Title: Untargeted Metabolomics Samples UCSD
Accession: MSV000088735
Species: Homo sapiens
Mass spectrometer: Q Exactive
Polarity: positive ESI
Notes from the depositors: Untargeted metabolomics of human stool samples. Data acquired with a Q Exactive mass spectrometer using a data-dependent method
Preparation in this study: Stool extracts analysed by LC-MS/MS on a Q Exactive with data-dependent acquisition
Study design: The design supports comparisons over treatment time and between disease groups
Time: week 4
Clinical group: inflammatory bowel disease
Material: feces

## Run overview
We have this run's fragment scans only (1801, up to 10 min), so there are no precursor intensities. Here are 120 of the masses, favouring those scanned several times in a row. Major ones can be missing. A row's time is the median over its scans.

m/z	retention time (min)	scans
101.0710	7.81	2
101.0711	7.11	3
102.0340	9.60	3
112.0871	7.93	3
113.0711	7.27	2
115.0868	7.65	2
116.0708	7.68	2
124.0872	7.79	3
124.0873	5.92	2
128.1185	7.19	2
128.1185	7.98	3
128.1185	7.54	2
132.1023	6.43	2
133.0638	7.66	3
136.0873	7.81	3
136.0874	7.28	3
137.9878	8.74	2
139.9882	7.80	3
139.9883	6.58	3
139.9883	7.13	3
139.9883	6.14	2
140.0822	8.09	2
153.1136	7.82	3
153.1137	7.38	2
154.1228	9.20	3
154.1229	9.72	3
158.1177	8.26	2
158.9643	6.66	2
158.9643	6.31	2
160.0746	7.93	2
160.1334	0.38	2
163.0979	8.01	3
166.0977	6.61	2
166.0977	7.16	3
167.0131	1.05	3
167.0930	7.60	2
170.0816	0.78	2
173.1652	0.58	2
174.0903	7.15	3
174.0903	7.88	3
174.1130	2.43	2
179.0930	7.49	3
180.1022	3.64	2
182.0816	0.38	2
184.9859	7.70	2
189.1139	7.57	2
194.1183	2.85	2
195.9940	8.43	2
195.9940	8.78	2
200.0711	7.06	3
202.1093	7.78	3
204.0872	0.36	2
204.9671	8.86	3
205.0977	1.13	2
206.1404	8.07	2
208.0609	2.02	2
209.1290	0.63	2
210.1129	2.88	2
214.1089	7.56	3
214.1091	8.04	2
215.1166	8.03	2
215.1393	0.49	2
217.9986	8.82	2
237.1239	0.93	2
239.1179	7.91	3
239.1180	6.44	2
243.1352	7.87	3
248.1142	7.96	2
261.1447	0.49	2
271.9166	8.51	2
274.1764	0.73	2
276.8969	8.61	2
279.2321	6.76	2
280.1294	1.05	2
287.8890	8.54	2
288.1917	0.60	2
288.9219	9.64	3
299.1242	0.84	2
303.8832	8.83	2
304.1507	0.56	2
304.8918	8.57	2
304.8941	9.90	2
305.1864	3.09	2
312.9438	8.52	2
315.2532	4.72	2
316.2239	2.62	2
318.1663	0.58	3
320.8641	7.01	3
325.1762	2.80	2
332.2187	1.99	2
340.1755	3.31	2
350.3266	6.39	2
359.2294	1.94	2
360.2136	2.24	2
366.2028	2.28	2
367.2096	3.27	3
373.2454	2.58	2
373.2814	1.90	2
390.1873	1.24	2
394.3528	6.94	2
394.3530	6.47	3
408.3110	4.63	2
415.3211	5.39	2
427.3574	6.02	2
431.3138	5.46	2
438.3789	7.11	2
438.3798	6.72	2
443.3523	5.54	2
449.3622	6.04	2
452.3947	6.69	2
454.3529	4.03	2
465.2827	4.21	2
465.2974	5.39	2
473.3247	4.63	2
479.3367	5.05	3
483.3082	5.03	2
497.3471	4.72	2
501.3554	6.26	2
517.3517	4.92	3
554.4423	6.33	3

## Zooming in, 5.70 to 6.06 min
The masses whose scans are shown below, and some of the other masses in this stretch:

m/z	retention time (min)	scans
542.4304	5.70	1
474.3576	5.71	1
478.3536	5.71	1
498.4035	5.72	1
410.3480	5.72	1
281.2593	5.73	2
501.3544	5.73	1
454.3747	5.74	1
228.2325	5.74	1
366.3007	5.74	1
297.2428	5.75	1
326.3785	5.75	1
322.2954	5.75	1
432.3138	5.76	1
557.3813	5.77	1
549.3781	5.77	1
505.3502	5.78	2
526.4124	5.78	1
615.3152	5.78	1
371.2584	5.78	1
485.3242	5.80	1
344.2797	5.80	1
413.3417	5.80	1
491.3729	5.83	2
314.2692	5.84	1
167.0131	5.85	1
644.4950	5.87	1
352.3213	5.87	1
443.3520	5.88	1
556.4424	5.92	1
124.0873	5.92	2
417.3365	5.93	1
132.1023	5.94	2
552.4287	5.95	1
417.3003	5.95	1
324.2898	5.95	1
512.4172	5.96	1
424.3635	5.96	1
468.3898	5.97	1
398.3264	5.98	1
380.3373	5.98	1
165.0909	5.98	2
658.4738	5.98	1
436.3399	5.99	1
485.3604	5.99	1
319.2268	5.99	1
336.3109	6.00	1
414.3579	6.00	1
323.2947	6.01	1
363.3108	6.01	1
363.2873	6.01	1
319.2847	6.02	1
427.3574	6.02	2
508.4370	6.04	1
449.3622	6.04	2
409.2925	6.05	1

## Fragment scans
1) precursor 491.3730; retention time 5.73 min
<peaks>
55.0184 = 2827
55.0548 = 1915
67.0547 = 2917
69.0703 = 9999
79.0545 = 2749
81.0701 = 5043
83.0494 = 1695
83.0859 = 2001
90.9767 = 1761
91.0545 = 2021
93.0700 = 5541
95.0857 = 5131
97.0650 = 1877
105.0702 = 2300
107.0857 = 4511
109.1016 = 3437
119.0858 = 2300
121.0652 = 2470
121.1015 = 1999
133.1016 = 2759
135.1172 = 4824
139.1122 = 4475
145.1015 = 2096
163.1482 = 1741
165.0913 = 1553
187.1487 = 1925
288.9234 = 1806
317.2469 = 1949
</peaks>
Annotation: The ion is C30H51O5+. Confidence 1.00.
Peak assignments:
  55.0184: C3H3O+
  55.0548: C4H7+
  67.0547: C5H7+
  69.0703: C5H9+
  79.0545: C6H7+
  81.0701: C6H9+
  83.0494: C5H7O+
  83.0859: C6H11+
  91.0545: C7H7+
  93.0700: C7H9+
  95.0857: C7H11+
  97.0650: C6H9O+
  105.0702: C8H9+
  107.0857: C8H11+
  109.1016: C8H13+
  119.0858: C9H11+
  121.0652: C8H9O+
  121.1015: C9H13+
  133.1016: C10H13+
  135.1172: C10H15+
  139.1122: C9H15O+
  145.1015: C11H13+
  163.1482: C12H19+
  165.0913: C10H13O2+
  187.1487: C14H19+
  317.2469: C21H33O2+ (C9H18O3 lost)

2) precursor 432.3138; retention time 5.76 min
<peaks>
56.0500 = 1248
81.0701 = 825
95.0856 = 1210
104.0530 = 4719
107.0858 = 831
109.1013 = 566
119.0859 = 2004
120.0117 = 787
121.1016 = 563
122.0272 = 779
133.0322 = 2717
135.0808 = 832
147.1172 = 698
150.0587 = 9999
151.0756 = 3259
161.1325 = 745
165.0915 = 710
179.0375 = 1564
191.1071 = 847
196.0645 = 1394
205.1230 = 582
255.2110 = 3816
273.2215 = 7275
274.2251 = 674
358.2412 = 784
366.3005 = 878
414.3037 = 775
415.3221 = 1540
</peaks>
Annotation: Likely formula C23H45NO4S ([M+H]+, ion C23H46NO4S+). Confidence 0.92.
Peak assignments:
  56.0500: C3H6N+
  81.0701: C6H9+
  95.0856: C7H11+
  104.0530: C4H10NS+
  107.0858: C8H11+
  109.1013: C8H13+
  119.0859: C9H11+
  120.0117: C3H6NO2S+
  121.1016: C9H13+
  122.0272: C3H8NO2S+
  133.0322: C5H9O2S+
  135.0808: C9H11O+
  147.1172: C11H15+
  150.0587: C5H12NO2S+
  151.0756: C9H11O2+
  161.1325: C12H17+
  165.0915: C10H13O2+
  179.0375: C6H11O4S+
  191.1071: C12H15O2+
  196.0645: C6H14NO4S+
  205.1230: C13H17O2+
  358.2412: C19H36NO3S+ (C4H10O lost)
  366.3005: C22H40NO3+
  414.3037: C23H44NO3S+ (H2O lost)

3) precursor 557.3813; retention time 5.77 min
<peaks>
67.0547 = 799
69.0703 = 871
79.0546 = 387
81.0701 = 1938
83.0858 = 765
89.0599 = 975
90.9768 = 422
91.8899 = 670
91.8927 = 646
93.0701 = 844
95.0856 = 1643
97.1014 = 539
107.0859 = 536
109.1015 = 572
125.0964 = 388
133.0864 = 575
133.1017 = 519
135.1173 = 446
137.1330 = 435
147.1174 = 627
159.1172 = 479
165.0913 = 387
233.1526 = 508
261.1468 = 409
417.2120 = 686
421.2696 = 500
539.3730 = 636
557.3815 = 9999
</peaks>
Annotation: Tentative formulas, best first: C29H53N2O8+ 0.53. If right, neutral C29H52N2O8, [M+H]+. Assuming C29H53N2O8+: fragments: 165.0913 C10H13O2+, 159.1172 C12H15+, 147.1174 C11H15+, 137.1330 C10H17+, 135.1173 C10H15+, 133.1017 C10H13+, 125.0964 C8H13O+, 109.1015 C8H13+, 107.0859 C8H11+, 97.1014 C7H13+, 95.0856 C7H11+, 93.0701 C7H9+, 83.0858 C6H11+, 81.0701 C6H9+, 79.0546 C6H7+, 69.0703 C5H9+, 67.0547 C5H7+.

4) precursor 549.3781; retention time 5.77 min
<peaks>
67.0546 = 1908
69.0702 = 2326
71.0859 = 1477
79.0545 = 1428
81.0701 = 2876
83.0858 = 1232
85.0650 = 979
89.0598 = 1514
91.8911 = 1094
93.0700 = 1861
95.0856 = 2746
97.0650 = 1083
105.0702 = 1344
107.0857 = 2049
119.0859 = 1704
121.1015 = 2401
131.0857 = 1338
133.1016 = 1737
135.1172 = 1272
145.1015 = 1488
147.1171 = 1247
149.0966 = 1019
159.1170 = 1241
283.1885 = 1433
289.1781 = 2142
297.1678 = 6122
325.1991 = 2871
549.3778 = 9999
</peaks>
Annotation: Low-mass fragments fit 159.1170 C12H15+, 149.0966 C10H13O+, 147.1171 C11H15+, 145.1015 C11H13+, 135.1172 C10H15+, 133.1016 C10H13+, 131.0857 C10H11+, 121.1015 C9H13+, 119.0859 C9H11+, 107.0857 C8H11+, 105.0702 C8H9+, 97.0650 C6H9O+, 95.0856 C7H11+, 93.0700 C7H9+, 89.0598 C4H9O2+, 85.0650 C5H9O+, 83.0858 C6H11+, 81.0701 C6H9+, 79.0545 C6H7+, 71.0859 C5H11+, 69.0702 C5H9+, 67.0546 C5H7+. Possible markers: 89.0598 (polyethylene glycol unit). Tentative formulas, best first: C30H54NaO7+ 0.11.

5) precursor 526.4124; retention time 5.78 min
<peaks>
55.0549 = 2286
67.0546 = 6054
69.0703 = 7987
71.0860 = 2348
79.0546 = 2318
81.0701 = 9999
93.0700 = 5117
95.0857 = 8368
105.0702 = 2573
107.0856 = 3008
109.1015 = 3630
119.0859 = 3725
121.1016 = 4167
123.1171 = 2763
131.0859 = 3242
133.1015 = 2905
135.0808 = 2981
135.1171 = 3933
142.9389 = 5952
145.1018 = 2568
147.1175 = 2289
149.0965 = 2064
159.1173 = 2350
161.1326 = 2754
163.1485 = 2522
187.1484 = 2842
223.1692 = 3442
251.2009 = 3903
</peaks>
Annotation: Ion formula probably C30H56NO6+. Confidence 0.59.
Peak assignments:
  55.0549: C4H7+
  67.0546: C5H7+
  69.0703: C5H9+
  71.0860: C5H11+
  79.0546: C6H7+
  81.0701: C6H9+
  93.0700: C7H9+
  95.0857: C7H11+
  105.0702: C8H9+
  107.0856: C8H11+
  109.1015: C8H13+
  119.0859: C9H11+
  121.1016: C9H13+
  123.1171: C9H15+
  131.0859: C10H11+
  133.1015: C10H13+
  135.0808: C9H11O+
  135.1171: C10H15+
  145.1018: C11H13+
  147.1175: C11H15+
  149.0965: C10H13O+
  159.1173: C12H15+
  161.1326: C12H17+
  163.1485: C12H19+
  187.1484: C14H19+
  223.1692: C14H23O2+
  251.2009: C16H27O2+

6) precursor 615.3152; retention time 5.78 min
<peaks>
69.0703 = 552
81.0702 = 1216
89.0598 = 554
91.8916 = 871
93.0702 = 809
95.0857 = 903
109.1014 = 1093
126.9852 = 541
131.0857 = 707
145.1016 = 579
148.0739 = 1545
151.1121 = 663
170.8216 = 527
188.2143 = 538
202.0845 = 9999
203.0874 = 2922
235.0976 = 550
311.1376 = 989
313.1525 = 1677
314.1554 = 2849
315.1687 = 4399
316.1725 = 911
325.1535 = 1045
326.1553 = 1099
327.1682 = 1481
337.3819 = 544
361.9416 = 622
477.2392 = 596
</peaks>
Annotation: Likely formula C33H44N4O6 ([M+Na]+, ion C33H44N4NaO6+). This scan alone may not settle the call. Confidence 0.88.
Peak assignments:
  69.0703: C5H9+
  81.0702: C6H9+
  93.0702: C7H9+
  95.0857: C7H11+
  109.1014: C8H13+
  131.0857: C10H11+
  145.1016: C11H13+
  148.0739: C7H11NNaO+
  151.1121: C10H15O+
  202.0845: C10H13NNaO2+
  311.1376: C16H20N2NaO3+
  314.1554: C22H20NO+
  315.1687: C16H24N2NaO3+
  325.1535: C17H22N2NaO3+
  326.1553: C23H20NO+
Chance of each structure for C33H44N4O6 [M+Na]+:
  0.12 C=CC1=C(C)C(Cc2[nH]c(CC3=C(CCC(=O)O)C(C)C(=CC4NC(=O)C(C)C4CC)N3)c(CCC(=O)O)c2C)NC1=O
  0.88 not listed

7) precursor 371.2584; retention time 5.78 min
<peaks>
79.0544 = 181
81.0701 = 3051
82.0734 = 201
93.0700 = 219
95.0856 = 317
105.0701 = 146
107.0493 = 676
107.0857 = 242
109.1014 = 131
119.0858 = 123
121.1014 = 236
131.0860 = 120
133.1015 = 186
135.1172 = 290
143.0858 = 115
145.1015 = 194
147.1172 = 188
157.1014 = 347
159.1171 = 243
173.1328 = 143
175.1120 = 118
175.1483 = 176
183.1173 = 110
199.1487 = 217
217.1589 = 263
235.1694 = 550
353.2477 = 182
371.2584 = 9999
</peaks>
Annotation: Likely formula C24H34O3 ([M+H]+, ion C24H35O3+). Confidence 0.76.
Peak assignments:
  79.0544: C6H7+
  81.0701: C6H9+
  93.0700: C7H9+
  95.0856: C7H11+
  105.0701: C8H9+
  107.0493: C7H7O+
  107.0857: C8H11+
  109.1014: C8H13+
  119.0858: C9H11+
  121.1014: C9H13+
  133.1015: C10H13+
  135.1172: C10H15+
  145.1015: C11H13+
  147.1172: C11H15+
  157.1014: C12H13+
  159.1171: C12H15+
  173.1328: C13H17+ (C11H18O3 lost)
  175.1483: C13H19+ (C11H16O3 lost)
  199.1487: C15H19+ (C9H16O3 lost)
  217.1589: C15H21O+ (C9H14O2 lost)
  235.1694: C15H23O2+ (C9H12O lost)
  353.2477: C24H33O2+ (H2O lost)
  371.2584: C24H35O3+ (precursor)
Chance of each structure for C24H34O3 [M+H]+:
  0.11 CC(CCC(=O)O)C1CCC2C3C(=O)C=C4C=CCCC4(C)C3CCC12C (in silico)
  0.10 CC12CCC(O)CC1=CC(=O)C1C2CCC2(C)C1CC(O)C2C1=CCCC1
  0.06 CC(CCC(=O)O)C1CCC2C3=CC=C4CC(=O)CCC4(C)C3CCC21C
  0.73 not listed

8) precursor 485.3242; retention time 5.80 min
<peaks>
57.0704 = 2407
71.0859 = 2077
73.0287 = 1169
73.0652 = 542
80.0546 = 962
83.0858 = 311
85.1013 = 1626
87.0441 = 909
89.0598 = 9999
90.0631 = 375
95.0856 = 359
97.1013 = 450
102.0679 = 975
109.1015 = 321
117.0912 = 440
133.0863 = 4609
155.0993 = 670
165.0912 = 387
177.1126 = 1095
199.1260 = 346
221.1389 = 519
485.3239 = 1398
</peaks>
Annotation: Ion formula probably C28H46NaO5+. Another ion of the same compound would help confirm this. Confidence 0.85.
Peak assignments:
  57.0704: C4H9+
  71.0859: C5H11+
  73.0287: C3H5O2+
  73.0652: C4H9O+
  85.1013: C6H13+
  87.0441: C4H7O2+
  97.1013: C7H13+
  117.0912: C6H13O2+
  485.3239: C28H46NaO5+ (precursor)

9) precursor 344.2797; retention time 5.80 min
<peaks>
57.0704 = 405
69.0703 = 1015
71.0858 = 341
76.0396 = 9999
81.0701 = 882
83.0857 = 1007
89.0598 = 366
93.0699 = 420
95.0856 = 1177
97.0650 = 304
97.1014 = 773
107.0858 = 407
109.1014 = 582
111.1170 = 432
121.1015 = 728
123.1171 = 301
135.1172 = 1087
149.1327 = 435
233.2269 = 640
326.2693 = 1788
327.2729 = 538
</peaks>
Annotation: The ion is C19H38NO4+. Confidence 1.00. Likely class: Carboxylic acids and derivatives.
Peak assignments:
  57.0704: C4H9+
  69.0703: C5H9+
  76.0396: C2H6NO2+
  81.0701: C6H9+
  83.0857: C6H11+
  93.0699: C7H9+
  95.0856: C7H11+
  97.1014: C7H13+
  107.0858: C8H11+
  109.1014: C8H13+
  111.1170: C8H15+
  121.1015: C9H13+
  135.1172: C10H15+
  149.1327: C11H17+
  233.2269: C17H29+
  326.2693: C19H36NO3+ (H2O lost)

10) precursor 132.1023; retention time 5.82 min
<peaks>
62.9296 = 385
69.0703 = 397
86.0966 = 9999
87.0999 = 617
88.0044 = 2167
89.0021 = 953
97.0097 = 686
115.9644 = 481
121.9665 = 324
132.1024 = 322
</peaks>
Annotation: Likely formula C6H13NO2 ([M+H]+, ion C6H14NO2+). Confidence 0.99. Likely class: Carboxylic acids and derivatives.
Peak assignments:
  86.0966: C5H12N+ (CH2O2 lost)
  132.1024: C6H14NO2+ (precursor)
Chance of each structure for C6H13NO2 [M+H]+:
  0.13 Leucine, CC(C)CC(N)C(=O)O
  0.06 Isoleucine, CCC(C)C(N)C(=O)O
  0.04 Norleucine, CCCCC(N)C(=O)O
  0.77 not listed

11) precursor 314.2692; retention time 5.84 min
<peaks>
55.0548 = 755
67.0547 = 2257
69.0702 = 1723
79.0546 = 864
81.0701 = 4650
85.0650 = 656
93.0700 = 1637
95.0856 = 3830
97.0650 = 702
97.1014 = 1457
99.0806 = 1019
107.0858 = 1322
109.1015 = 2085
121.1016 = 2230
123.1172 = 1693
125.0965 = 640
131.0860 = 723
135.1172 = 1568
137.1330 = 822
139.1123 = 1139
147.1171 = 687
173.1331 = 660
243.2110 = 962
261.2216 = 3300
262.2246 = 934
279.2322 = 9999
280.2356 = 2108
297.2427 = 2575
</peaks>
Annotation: The ion is C18H36NO3+. Confidence 1.00.
Peak assignments:
  55.0548: C4H7+
  67.0547: C5H7+
  69.0702: C5H9+
  79.0546: C6H7+
  81.0701: C6H9+
  85.0650: C5H9O+
  93.0700: C7H9+
  95.0856: C7H11+
  97.0650: C6H9O+
  97.1014: C7H13+
  99.0806: C6H11O+
  107.0858: C8H11+
  109.1015: C8H13+
  121.1016: C9H13+
  123.1172: C9H15+ (C9H21NO3 lost)
  125.0965: C8H13O+ (C10H23NO2 lost)
  131.0860: C10H11+
  135.1172: C10H15+
  137.1330: C10H17+ (C8H19NO3 lost)
  139.1123: C9H15O+ (C9H21NO2 lost)
  147.1171: C11H15+
  243.2110: C18H27+
  261.2216: C18H29O+ (2 H2O + NH3 lost)
  279.2322: C18H31O2+ (H2O + NH3 lost)
  297.2427: C18H33O3+ (NH3 lost)

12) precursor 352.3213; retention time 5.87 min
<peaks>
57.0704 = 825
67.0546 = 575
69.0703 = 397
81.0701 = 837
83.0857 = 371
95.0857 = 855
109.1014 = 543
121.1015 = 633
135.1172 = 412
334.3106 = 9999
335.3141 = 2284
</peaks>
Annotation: The ion is C22H42NO2+. Confidence 0.98.
Peak assignments:
  57.0704: C4H9+
  67.0546: C5H7+
  81.0701: C6H9+
  95.0857: C7H11+
  109.1014: C8H13+
  121.1015: C9H13+
  135.1172: C10H15+
  334.3106: C22H40NO+ (H2O lost)

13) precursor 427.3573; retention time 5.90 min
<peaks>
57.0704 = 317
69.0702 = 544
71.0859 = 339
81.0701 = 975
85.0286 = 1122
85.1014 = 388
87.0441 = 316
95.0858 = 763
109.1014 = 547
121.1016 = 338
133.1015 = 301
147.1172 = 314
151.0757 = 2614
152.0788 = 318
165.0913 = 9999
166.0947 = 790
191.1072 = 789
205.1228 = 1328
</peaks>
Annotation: The ion is C29H47O2+. Confidence 1.00. Likely class: Prenol lipids.
Peak assignments:
  69.0702: C5H9+
  81.0701: C6H9+
  85.0286: C4H5O2+
  95.0858: C7H11+
  109.1014: C8H13+
  151.0757: C9H11O2+
  165.0913: C10H13O2+
  191.1072: C12H15O2+
  205.1228: C13H17O2+
Chance of each structure for C29H46O2 [M+H]+:
  0.46 CC(C)=CCCC(C)=CCCC(C)CCCC1(C)CCc2c(C)c(O)c(C)c(C)c2O1
  0.06 CC(C)=CCCC(C)=CCCC(C)=CCCC(C)CCc1c(C)c(O)c(C)c(C)c1O
  0.48 not listed

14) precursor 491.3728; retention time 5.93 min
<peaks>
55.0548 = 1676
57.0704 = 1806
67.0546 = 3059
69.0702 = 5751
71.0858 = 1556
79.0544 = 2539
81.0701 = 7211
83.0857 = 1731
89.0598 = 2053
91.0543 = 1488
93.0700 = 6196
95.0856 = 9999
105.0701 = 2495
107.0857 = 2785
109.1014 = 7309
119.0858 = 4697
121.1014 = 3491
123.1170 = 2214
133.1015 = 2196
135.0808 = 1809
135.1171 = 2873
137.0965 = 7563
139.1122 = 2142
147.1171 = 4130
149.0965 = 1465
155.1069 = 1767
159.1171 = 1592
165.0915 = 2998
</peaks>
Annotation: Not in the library, but it fragments like Panaxatriol (CC1(C)CCCC(C)(C2CCC3(C)C2C(O)CC2C4(C)CCC(O)C(C)(C)C4C(O)CC23C)O1) offset by +13.9793 = +O -H2. Ion C30H51O5+, neutral C30H50O5. The scaffold is a hypothesis.
Peak assignments:
  55.0548: C4H7+
  57.0704: C4H9+
  67.0546: C5H7+
  69.0702: C5H9+
  79.0544: C6H7+
  81.0701: C6H9+
  83.0857: C6H11+
  91.0543: C7H7+
  93.0700: C7H9+
  95.0856: C7H11+
  105.0701: C8H9+
  107.0857: C8H11+
  109.1014: C8H13+
  119.0858: C9H11+
  121.1014: C9H13+
  123.1170: C9H15+
  133.1015: C10H13+
  135.0808: C9H11O+
  135.1171: C10H15+
  137.0965: C9H13O+
  147.1171: C11H15+
  149.0965: C10H13O+
  159.1171: C12H15+
  165.0915: C10H13O2+

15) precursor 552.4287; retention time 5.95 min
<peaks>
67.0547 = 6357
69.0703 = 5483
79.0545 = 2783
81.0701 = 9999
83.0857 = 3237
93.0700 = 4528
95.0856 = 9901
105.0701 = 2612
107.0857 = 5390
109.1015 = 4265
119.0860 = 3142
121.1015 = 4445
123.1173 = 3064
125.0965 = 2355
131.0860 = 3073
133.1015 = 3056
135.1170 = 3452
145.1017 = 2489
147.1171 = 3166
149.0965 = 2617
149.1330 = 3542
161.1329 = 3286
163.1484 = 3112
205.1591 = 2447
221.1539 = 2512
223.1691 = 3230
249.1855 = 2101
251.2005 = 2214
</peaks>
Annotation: Likely formula C32H54O6 ([M+NH4]+, ion C32H58NO6+). Confidence 0.90.
Peak assignments:
  67.0547: C5H7+
  69.0703: C5H9+
  79.0545: C6H7+
  81.0701: C6H9+
  83.0857: C6H11+
  93.0700: C7H9+
  95.0856: C7H11+
  105.0701: C8H9+
  107.0857: C8H11+
  109.1015: C8H13+
  119.0860: C9H11+
  121.1015: C9H13+
  123.1173: C9H15+
  125.0965: C8H13O+
  131.0860: C10H11+
  133.1015: C10H13+
  135.1170: C10H15+
  145.1017: C11H13+
  147.1171: C11H15+
  149.0965: C10H13O+
  149.1330: C11H17+
  161.1329: C12H17+
  163.1484: C12H19+
  205.1591: C14H21O+
  221.1539: C14H21O2+
  223.1691: C14H23O2+
  249.1855: C16H25O2+
  251.2005: C16H27O2+

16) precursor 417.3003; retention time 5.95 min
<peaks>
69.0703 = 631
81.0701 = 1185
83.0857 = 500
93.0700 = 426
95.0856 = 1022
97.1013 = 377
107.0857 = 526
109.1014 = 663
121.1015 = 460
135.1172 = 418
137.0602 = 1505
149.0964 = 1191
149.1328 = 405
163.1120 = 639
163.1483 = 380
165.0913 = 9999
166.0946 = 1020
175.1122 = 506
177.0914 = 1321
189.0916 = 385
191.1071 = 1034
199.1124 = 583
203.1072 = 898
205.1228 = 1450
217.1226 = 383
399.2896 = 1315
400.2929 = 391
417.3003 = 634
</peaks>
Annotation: The ion is C26H41O4+. Confidence 1.00. Likely class: Prenol lipids.
Peak assignments:
  69.0703: C5H9+
  81.0701: C6H9+
  83.0857: C6H11+
  93.0700: C7H9+
  95.0856: C7H11+
  107.0857: C8H11+
  109.1014: C8H13+
  121.1015: C9H13+
  135.1172: C10H15+
  137.0602: C8H9O2+
  149.0964: C10H13O+
  149.1328: C11H17+
  163.1120: C11H15O+
  165.0913: C10H13O2+
  175.1122: C12H15O+
  177.0914: C11H13O2+
  191.1071: C12H15O2+
  199.1124: C14H15O+
  203.1072: C13H15O2+
  205.1228: C13H17O2+
  399.2896: C26H39O3+ (H2O lost)
  417.3003: C26H41O4+ (precursor)

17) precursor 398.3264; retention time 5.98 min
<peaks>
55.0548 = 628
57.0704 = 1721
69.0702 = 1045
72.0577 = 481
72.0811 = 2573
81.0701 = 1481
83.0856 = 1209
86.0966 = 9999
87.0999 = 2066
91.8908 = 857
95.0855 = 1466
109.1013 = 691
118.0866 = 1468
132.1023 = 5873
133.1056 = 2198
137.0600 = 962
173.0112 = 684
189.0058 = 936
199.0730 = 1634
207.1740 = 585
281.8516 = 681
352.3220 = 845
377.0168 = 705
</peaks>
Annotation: The ion is C23H44NO4+. Confidence 0.99.
Peak assignments:
  55.0548: C4H7+
  57.0704: C4H9+
  69.0702: C5H9+
  72.0811: C4H10N+
  81.0701: C6H9+
  83.0856: C6H11+
  86.0966: C5H12N+
  95.0855: C7H11+
  109.1013: C8H13+
  118.0866: C5H12NO2+
  132.1023: C6H14NO2+
  137.0600: C8H9O2+
  207.1740: C14H23O+ (C9H21NO3 lost)
  352.3220: C22H42NO2+ (CH2O2 lost)

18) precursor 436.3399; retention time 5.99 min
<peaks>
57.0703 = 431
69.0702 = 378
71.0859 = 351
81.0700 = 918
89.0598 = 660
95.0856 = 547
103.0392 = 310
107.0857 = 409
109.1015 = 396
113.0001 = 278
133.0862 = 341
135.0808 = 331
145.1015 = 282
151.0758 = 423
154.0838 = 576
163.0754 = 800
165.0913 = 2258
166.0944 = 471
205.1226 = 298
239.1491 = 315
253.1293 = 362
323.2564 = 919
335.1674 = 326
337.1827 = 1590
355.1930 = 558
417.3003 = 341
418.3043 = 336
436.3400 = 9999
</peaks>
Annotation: Likely formula C24H47NO4 ([M+Na]+, ion C24H47NNaO4+). Another ion of the same compound would help confirm this. Confidence 0.92.
Peak assignments:
  57.0703: C4H9+
  69.0702: C5H9+
  71.0859: C5H11+
  81.0700: C6H9+
  95.0856: C7H11+
  103.0392: C4H7O3+
  107.0857: C8H11+
  109.1015: C8H13+
  135.0808: C9H11O+
  145.1015: C11H13+
  151.0758: C9H11O2+
  154.0838: C6H13NNaO2+
  163.0754: C10H11O2+
  165.0913: C10H13O2+
  205.1226: C13H17O2+
  323.2564: C18H36NaO3+ (C6H11NO lost)
  436.3400: C24H47NNaO4+ (precursor)

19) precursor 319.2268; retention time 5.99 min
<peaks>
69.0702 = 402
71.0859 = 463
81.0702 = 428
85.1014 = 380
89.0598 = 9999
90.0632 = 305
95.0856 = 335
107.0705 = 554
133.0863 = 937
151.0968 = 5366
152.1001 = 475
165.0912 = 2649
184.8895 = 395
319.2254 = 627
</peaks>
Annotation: Likely formula C20H30O3 ([M+H]+, ion C20H31O3+). Confidence 0.91.
Peak assignments:
  69.0702: C5H9+
  71.0859: C5H11+
  81.0702: C6H9+
  107.0705: C4H11O3+
  165.0912: C10H13O2+ (C10H18O lost)
  319.2254: C20H31O3+ (precursor)
Chance of each structure for C20H30O3 [M+H]+:
  0.17 CC(=O)C(C)CCCC1(C)CCc2c(C)c(O)c(C)c(C)c2O1
  0.11 Cc1c(C)c2c(c(C)c1O)CCC(C)(CC1CC(C)CCO1)O2
  0.07 Cc1c(C)c2c(c(C)c1O)CC(C)C(C)(C1CC(C)CCO1)O2
  0.65 not listed

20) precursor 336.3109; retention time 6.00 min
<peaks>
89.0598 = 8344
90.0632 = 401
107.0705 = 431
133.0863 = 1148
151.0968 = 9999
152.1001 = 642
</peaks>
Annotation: Likely Triethylene Glycol Monododecyl Ether, CCCCCCCCCCCCOCCOCCOCCO or a close isomer (C18H38O4, [M+NH4]+). Confidence 0.78.
Peak assignments:
  107.0705: C4H11O3+
  151.0968: C6H15O4+ (C12H27N lost)

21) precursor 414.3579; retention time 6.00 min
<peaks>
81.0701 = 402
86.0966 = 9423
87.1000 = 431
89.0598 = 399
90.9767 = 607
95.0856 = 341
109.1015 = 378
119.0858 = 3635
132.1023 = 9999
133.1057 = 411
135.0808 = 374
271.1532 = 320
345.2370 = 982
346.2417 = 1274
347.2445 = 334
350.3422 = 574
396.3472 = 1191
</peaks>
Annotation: Appears at about the same time as scan 18, and the two masses fit one molecule, C24H47NO4, as [M+Na]+ there and [M+H]+ here. The ion is then C24H48NO4+.
Peak assignments:
  81.0701: C6H9+
  86.0966: C5H12N+
  119.0858: C9H11+
  132.1023: C6H14NO2+
  350.3422: C23H44NO+ (CH2O2 + H2O lost)
  396.3472: C24H46NO3+ (H2O lost)

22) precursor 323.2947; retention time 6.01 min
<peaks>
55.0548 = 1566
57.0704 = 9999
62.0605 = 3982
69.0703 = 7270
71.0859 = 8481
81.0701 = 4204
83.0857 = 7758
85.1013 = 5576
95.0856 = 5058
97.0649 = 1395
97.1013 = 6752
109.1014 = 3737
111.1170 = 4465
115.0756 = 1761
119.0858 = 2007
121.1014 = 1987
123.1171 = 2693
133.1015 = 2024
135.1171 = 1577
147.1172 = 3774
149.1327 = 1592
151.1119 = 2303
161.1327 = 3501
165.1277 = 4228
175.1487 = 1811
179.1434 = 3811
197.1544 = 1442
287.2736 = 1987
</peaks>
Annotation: The ion is C21H39O2+. Confidence 1.00.
Peak assignments:
  55.0548: C4H7+
  57.0704: C4H9+
  69.0703: C5H9+
  71.0859: C5H11+
  81.0701: C6H9+
  83.0857: C6H11+
  85.1013: C6H13+
  95.0856: C7H11+
  97.0649: C6H9O+
  97.1013: C7H13+
  109.1014: C8H13+
  111.1170: C8H15+
  115.0756: C6H11O2+
  119.0858: C9H11+
  121.1014: C9H13+
  123.1171: C9H15+
  133.1015: C10H13+
  135.1171: C10H15+ (C11H24O2 lost)
  147.1172: C11H15+
  149.1327: C11H17+ (C10H22O2 lost)
  151.1119: C10H15O+ (C11H24O lost)
  161.1327: C12H17+
  165.1277: C11H17O+ (C10H22O lost)
  175.1487: C13H19+
  179.1434: C12H19O+ (C9H20O lost)
  197.1544: C12H21O2+ (C9H18 lost)
  287.2736: C21H35+ (2 H2O lost)

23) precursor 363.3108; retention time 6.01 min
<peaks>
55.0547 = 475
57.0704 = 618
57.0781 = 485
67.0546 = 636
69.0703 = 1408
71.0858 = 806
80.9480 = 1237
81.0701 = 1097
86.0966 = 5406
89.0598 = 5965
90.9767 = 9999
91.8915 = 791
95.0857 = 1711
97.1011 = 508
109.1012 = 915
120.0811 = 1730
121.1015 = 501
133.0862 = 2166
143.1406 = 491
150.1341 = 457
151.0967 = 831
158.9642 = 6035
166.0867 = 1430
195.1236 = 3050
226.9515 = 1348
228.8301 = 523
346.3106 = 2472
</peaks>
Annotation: Low-mass fragments fit 133.0862 C6H13O3+, 121.1015 C9H13+, 120.0811 C8H10N+, 109.1012 C8H13+, 97.1011 C7H13+, 95.0857 C7H11+, 89.0598 C4H9O2+, 86.0966 C5H12N+, 81.0701 C6H9+, 71.0858 C5H11+, 69.0703 C5H9+, 67.0546 C5H7+, 57.0704 C4H9+. Possible markers: 133.0862 (polyethylene glycol unit), 120.0811 (phenylalanine immonium), 89.0598 (polyethylene glycol unit).

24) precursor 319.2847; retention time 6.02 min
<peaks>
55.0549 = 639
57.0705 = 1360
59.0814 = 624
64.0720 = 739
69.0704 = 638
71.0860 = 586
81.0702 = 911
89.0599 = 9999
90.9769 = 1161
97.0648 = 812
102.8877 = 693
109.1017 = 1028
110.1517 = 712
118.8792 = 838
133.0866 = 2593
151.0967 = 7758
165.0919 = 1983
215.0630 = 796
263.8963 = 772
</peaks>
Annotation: Appears at about the same time as scan 20, and together they fit one molecule, C18H38O4, as [M+NH4]+ there and [M+H]+ here. The ion is then C18H39O4+.
Peak assignments:
  55.0549: C4H7+
  57.0705: C4H9+
  69.0704: C5H9+
  71.0860: C5H11+
  81.0702: C6H9+
  97.0648: C6H9O+
  109.1017: C8H13+
  151.0967: C6H15O4+ (C12H24 lost)

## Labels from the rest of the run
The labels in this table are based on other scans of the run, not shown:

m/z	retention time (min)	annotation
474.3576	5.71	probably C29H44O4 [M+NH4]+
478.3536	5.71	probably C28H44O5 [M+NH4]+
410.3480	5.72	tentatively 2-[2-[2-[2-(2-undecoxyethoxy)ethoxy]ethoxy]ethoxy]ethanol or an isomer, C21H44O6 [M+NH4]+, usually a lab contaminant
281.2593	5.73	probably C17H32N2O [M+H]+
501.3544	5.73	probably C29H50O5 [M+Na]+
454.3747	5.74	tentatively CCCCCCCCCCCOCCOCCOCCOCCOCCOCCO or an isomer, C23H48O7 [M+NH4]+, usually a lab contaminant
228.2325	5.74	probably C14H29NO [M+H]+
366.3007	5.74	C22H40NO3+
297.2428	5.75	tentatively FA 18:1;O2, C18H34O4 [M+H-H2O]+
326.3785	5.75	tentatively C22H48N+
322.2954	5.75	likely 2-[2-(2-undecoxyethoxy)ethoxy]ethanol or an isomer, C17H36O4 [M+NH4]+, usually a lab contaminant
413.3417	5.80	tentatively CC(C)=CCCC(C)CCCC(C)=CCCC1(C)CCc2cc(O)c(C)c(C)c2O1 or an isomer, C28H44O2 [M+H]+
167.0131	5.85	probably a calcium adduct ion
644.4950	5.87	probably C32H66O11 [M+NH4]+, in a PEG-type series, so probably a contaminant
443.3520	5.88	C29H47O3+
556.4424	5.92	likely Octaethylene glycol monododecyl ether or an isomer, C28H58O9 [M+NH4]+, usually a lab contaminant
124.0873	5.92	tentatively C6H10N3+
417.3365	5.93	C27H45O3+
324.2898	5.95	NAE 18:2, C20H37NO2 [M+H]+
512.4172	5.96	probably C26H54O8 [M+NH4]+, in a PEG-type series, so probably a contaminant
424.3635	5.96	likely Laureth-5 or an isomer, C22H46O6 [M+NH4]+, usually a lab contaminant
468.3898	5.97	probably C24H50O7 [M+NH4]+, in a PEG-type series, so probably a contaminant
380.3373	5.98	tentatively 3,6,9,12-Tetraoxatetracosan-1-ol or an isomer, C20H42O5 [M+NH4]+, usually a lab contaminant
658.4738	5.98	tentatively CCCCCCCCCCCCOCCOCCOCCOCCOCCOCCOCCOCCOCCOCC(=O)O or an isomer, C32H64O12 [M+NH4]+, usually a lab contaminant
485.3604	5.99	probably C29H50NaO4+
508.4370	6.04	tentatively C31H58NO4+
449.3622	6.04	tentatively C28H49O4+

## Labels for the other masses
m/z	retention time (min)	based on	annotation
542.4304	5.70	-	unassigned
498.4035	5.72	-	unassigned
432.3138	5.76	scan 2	probably C23H45NO4S [M+H]+
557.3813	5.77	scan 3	unassigned
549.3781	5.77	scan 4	unassigned
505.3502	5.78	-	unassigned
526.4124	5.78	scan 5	tentatively C30H56NO6+
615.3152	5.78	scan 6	probably C33H44N4O6 [M+Na]+
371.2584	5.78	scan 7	probably C24H34O3 [M+H]+
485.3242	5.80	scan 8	tentatively C28H46NaO5+
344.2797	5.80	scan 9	C19H38NO4+
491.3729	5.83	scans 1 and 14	C30H51O5+
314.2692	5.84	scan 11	C18H36NO3+
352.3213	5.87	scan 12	C22H42NO2+
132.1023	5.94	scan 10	probably C6H13NO2 [M+H]+
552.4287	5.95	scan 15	probably C32H54O6 [M+NH4]+
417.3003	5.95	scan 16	C26H41O4+
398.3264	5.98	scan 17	C23H44NO4+
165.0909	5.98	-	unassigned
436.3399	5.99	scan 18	probably C24H47NO4 [M+Na]+
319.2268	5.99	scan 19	probably C20H30O3 [M+H]+
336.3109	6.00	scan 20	likely Triethylene Glycol Monododecyl Ether or an isomer, C18H38O4 [M+NH4]+, usually a lab contaminant
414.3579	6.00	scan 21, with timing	probably [M+H]+ of the molecule that gives 436.3399 (C24H47NO4)
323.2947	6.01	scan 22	C21H39O2+
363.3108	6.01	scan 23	unassigned
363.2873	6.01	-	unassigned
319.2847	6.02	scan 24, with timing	probably [M+H]+ of the molecule that gives 336.3109 (likely Triethylene Glycol Monododecyl Ether or an isomer), usually a lab contaminant
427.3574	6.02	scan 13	C29H47O2+
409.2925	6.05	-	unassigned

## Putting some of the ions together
- At 5.99 min, 2 masses probably come from one molecule, C24H47NO4: 436.3399 [M+Na]+ and 414.3579 [M+H]+.
- At 6.00 min, 2 masses probably come from one molecule, likely Triethylene Glycol Monododecyl Ether or an isomer (C18H38O4), usually a lab contaminant: 336.3109 [M+NH4]+ and 319.2847 [M+H]+.